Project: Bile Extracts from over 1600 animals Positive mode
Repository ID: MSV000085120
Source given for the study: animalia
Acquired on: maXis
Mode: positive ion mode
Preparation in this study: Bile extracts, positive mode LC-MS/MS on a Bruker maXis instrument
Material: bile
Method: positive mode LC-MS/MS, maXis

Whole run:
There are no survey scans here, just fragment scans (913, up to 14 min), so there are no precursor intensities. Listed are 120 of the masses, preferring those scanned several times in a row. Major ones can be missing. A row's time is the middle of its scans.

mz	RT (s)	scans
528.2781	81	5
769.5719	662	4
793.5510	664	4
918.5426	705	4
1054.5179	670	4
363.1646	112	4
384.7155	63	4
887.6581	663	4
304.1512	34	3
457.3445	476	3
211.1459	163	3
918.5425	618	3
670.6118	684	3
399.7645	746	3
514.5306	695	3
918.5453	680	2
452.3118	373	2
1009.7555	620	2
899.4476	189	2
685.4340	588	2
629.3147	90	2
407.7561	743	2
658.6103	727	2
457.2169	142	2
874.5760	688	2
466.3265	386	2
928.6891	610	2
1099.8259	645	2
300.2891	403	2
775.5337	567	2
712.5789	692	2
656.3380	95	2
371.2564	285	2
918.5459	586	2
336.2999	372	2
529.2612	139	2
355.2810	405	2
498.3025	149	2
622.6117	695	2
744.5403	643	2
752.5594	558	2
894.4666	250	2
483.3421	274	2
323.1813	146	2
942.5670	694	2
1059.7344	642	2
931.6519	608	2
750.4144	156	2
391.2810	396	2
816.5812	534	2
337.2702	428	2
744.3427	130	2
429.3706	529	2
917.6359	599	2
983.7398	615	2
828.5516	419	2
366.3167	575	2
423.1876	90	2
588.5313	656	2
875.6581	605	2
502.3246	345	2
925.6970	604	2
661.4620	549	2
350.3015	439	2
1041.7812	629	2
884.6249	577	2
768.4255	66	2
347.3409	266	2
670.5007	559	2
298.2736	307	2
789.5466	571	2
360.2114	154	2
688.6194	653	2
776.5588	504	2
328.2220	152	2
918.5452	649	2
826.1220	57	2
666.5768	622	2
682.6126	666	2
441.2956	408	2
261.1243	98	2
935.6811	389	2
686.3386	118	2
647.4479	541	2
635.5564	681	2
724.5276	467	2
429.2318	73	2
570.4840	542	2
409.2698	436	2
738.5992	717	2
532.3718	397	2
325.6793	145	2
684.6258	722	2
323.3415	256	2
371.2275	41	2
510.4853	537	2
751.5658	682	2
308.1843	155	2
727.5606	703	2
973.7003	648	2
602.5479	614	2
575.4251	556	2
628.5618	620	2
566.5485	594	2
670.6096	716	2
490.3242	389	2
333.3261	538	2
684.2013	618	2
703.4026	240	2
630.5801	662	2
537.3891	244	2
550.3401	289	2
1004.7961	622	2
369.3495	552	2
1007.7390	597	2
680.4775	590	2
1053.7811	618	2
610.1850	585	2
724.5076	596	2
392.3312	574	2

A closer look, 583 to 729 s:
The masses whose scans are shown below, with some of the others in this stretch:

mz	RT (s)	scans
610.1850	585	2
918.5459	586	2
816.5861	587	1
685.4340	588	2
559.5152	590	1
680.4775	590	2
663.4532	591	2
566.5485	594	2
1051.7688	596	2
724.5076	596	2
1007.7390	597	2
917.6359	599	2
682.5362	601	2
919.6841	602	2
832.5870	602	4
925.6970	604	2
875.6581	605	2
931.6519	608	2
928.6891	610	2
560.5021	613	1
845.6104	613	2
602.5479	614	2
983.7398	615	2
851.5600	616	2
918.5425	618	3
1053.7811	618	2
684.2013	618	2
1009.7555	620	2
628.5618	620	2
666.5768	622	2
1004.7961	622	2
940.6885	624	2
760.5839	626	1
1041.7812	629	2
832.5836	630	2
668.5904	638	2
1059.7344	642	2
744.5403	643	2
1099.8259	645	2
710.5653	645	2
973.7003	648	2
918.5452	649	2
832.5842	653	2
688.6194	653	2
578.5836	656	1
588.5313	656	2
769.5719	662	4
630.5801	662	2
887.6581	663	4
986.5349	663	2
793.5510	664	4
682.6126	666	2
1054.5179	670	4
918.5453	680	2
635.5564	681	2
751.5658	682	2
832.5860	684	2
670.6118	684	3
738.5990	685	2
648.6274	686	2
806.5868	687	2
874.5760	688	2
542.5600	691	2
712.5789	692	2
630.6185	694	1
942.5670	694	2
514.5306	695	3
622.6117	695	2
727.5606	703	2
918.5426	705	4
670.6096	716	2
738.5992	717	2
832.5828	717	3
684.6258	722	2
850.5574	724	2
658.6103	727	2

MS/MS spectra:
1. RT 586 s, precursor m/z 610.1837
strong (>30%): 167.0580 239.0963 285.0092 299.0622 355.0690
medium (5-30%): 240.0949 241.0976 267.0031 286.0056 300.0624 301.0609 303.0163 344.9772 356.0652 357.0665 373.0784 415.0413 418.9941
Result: Likely siloxane background ion.

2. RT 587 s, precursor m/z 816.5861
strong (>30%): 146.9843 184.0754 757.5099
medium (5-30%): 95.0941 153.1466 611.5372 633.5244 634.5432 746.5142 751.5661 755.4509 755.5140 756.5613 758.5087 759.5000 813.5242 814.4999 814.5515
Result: Ion formula probably C48H83NO7P+. Another ion of the same compound would help confirm this.

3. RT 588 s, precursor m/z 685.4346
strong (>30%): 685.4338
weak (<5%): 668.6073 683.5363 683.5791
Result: Composition C42H63NaO4P+; not identified further. Another ion of the same compound would help confirm this.

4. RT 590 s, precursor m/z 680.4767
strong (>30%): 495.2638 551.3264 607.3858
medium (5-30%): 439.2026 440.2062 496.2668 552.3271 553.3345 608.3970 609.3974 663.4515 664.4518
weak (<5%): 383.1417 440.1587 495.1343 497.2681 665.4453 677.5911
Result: Precursor loses NH3 to 663.4515. Assigned product ions: 664.4518 C41H63NO4P+, 663.4515 C42H64O4P+, 439.2026 C26H32O4P+. Ion formula probably C42H67NO4P+.

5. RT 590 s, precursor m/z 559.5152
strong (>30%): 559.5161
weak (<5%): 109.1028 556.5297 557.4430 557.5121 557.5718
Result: Composition C34H68N2NaO2+; not identified further. Another ion of the same compound would help confirm this.

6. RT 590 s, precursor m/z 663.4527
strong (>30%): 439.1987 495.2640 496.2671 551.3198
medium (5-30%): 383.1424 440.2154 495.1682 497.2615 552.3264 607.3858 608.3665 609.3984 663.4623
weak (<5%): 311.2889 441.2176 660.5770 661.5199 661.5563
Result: Ion formula probably C42H64O4P+. Much of the strong signal is not assigned to this ion.

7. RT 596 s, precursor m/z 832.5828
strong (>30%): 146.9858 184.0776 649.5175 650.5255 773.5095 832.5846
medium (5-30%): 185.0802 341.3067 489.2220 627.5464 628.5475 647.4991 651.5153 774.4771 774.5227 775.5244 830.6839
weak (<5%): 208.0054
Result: Assigned product ions: 773.5095 C43H75NaO8P+, 341.3067 C21H41O3+, 184.0776 C12H10NO+, 146.9858 C4H4O4P+. Ion formula probably C46H84NNaO8P+. Class: Glycerophospholipids.

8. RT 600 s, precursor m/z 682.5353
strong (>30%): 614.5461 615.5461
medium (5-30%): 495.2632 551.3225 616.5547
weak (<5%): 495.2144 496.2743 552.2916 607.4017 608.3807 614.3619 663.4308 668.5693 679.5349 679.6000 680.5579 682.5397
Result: Likely inorganic or metal-containing ion.

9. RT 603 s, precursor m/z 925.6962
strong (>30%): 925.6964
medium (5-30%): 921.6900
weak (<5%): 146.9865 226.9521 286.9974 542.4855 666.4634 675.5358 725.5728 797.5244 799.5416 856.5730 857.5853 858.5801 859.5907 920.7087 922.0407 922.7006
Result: Ion formula probably C52H98N2O9P+. This scan alone may not settle the call.

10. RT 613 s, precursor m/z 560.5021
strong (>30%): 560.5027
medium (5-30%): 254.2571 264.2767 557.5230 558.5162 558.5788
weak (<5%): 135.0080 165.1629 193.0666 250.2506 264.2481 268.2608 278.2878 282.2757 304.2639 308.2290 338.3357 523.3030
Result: Ion formula probably C34H67NNaO3+. Another ion of the same compound would help confirm this.

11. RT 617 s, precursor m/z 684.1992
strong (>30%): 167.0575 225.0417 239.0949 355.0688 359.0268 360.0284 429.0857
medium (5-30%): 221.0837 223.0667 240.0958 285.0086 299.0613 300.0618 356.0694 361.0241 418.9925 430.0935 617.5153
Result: Likely siloxane background ion.

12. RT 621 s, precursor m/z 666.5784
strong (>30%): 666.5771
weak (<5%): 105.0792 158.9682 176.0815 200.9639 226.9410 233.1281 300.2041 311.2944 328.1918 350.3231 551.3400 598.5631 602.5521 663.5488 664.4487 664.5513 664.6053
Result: Likely inorganic or metal-containing ion. This scan alone may not settle the call.

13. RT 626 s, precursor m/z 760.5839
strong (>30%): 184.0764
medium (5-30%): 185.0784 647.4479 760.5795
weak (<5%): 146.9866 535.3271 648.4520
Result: C42H83NO8P+; most likely C42H82NO8P as [M+H]+. No structure assigned. Class: Glycerophospholipids.

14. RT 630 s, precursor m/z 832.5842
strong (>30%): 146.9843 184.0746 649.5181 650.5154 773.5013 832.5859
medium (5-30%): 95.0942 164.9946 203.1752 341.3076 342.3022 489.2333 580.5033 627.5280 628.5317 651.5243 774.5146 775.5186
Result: Probably PC 40:7, C48H82NO8P, as [M+H]+. This scan alone may not settle the call.

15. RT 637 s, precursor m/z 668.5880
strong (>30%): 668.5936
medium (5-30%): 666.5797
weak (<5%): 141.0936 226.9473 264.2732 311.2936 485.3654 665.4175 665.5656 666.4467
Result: Ion formula probably C42H79NNaO3+. Another ion of the same compound would help confirm this.

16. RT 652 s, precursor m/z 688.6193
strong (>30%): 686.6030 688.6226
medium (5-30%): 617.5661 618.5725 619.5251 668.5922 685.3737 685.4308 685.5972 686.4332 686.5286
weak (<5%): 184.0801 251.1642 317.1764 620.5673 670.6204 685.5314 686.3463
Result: Likely inorganic or metal-containing ion. This scan alone may not settle the call.

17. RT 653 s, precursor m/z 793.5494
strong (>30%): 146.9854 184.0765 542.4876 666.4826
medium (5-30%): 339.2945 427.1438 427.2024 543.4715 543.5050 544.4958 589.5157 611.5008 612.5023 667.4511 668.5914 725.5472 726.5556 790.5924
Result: Assigned product ions: 544.4958 C32H66NO5+, 184.0765 C12H10NO+, 146.9854 C4H4O4P+. Ion formula probably C44H78N2O8P+.

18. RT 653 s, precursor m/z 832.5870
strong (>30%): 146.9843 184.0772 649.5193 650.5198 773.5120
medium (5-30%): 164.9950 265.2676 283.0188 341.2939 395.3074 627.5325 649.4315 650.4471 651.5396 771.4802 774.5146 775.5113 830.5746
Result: Fragments: 184.0772 C12H10NO+, 146.9843 C4H4O4P+. Ion formula probably C46H84NNaO8P+. Class: Glycerophospholipids.

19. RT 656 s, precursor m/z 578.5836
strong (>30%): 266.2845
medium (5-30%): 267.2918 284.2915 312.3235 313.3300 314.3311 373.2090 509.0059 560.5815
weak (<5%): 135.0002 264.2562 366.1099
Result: Tentative formulas, best first: C38H76NO2+ 0.56. If C38H76NO2+: assigned product ions: 560.5815 C38H74NO+, 266.2845 C18H36N+.

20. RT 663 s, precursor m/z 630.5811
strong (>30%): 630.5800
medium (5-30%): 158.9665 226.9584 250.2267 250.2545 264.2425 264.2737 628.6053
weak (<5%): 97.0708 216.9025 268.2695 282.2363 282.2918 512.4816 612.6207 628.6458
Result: Ion formula probably C39H77NNaO3+. This scan alone may not settle the call.

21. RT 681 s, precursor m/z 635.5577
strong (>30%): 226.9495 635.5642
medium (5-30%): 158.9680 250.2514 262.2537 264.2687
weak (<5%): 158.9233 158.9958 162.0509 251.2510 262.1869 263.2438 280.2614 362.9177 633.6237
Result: Likely inorganic or metal-containing ion. This scan alone may not settle the call.

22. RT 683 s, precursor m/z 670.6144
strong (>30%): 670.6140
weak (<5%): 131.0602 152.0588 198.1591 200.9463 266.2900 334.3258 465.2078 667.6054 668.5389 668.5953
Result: Ion formula probably C44H80NO3+. This scan alone may not settle the call.

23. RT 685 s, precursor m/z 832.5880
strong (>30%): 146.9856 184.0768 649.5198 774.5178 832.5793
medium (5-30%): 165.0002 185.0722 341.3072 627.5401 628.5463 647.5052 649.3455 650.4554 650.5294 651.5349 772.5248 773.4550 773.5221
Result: Precursor loses C3H9N to 773.5221. Peaks explained: 772.5248 C43H76NNaO7P+, 184.0768 C12H10NO+, 146.9856 C4H4O4P+. Ion formula probably C46H84NNaO8P+.

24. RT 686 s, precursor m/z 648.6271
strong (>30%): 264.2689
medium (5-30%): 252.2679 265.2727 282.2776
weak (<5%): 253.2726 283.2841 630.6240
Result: The fragments point to ceramide: Cer 18:1;O2/24:1, C42H81NO3, [M+H]+.

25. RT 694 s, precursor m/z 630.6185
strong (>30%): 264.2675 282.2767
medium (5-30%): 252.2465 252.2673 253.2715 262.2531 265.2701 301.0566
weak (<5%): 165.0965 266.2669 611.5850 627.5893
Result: Fragments are those of a ceramide. Mass fits Cer 18:1;O2/24:1, C42H81NO3, as [M+H-H2O]+.

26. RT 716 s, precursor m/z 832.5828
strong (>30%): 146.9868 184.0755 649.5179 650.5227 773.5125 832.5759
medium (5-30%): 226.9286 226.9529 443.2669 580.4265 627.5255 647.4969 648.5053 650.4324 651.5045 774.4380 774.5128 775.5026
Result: Precursor loses C3H9N to 773.5125. Assigned ions: 774.5128 C44H73NO8P+, 773.5125 C45H74O8P+. C48H83NO8P+; most likely C48H82NO8P as [M+H]+. No structure assigned. Class: Glycerophospholipids.

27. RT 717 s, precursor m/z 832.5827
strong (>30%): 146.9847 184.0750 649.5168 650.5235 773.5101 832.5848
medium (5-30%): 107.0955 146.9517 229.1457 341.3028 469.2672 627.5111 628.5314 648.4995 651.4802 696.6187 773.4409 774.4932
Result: Peaks explained: 773.5101 C45H74O8P+, 184.0750 C5H15NO4P+, 146.9847 C4H4O4P+. C48H83NO8P+; most likely C48H82NO8P as [M+H]+. No structure assigned. Class: Glycerophospholipids.

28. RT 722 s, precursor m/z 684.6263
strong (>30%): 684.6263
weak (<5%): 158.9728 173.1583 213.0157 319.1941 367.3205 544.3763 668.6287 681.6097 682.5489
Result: Ion formula probably C43H83NNaO3+. Another ion of the same compound would help confirm this.

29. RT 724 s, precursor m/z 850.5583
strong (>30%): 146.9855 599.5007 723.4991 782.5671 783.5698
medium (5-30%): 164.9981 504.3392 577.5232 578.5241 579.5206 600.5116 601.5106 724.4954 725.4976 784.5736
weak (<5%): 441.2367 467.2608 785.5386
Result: Ion formula probably C45H82NNaO10P+. Another ion of the same compound would help confirm this.

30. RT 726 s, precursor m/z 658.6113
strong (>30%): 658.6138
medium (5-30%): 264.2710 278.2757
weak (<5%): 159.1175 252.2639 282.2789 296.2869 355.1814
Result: Probably Cer 43:4;O2, C43H79NO3, as [M+H]+.

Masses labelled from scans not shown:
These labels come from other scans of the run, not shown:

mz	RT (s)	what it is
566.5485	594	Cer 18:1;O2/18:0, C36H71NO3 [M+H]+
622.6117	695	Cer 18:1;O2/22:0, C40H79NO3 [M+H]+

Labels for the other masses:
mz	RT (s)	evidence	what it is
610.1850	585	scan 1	probably a siloxane background ion
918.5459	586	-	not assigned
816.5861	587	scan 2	tentatively C48H83NO7P+
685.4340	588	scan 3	probably C42H63NaO4P+
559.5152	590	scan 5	probably C34H68N2NaO2+
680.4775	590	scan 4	tentatively C42H67NO4P+
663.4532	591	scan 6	tentatively C42H64O4P+ (the spectrum may be mixed)
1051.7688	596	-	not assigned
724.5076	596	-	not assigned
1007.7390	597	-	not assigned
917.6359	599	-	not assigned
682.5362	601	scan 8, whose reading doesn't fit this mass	not assigned
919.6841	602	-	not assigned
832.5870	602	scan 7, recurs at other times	tentatively C46H84NNaO8P+ (perhaps background, or a peak's tail)
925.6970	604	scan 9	tentatively C52H98N2O9P+
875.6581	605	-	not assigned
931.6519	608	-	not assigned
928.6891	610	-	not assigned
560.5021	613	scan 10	tentatively C34H67NNaO3+
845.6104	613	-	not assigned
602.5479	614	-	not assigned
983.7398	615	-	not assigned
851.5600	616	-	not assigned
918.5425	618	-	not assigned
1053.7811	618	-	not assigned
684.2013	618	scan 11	probably a siloxane background ion
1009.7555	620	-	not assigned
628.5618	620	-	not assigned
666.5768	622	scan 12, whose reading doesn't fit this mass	not assigned
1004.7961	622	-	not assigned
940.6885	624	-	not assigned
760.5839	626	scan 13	probably C42H82NO8P [M+H]+
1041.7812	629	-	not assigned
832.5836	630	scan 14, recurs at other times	likely PC 40:7, C48H82NO8P [M+H]+ (perhaps background, or a peak's tail)
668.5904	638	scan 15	tentatively C42H79NNaO3+
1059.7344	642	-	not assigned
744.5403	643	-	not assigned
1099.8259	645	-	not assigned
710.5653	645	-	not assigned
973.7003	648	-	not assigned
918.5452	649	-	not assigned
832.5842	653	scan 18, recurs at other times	tentatively C46H84NNaO8P+ (perhaps background, or a peak's tail)
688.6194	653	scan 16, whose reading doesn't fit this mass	not assigned
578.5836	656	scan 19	not assigned
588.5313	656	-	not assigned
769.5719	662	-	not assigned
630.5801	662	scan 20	tentatively C39H77NNaO3+
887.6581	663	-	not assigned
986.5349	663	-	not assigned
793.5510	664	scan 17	tentatively C44H78N2O8P+
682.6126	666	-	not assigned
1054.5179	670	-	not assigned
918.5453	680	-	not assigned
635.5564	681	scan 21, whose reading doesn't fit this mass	not assigned
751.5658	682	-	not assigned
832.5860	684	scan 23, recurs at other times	tentatively C46H84NNaO8P+ (perhaps background, or a peak's tail)
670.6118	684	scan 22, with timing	tentatively C44H80NO3+, though it may just be [M+Na]+ of the molecule that gives 648.6274 (Cer 18:1;O2/24:1)
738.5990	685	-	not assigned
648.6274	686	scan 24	Cer 18:1;O2/24:1, C42H81NO3 [M+H]+
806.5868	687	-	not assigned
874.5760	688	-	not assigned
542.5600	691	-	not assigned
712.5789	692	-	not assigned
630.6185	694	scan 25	Cer 18:1;O2/24:1, C42H81NO3 [M+H-H2O]+
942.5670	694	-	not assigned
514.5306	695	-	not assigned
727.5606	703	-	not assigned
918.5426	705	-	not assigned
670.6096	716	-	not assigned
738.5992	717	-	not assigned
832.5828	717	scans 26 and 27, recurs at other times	probably C48H82NO8P [M+H]+ (perhaps background, or a peak's tail)
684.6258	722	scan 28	tentatively C43H83NNaO3+
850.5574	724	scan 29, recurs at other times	tentatively C45H82NNaO10P+ (perhaps background, or a peak's tail)
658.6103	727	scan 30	likely Cer 43:4;O2, C43H79NO3 [M+H]+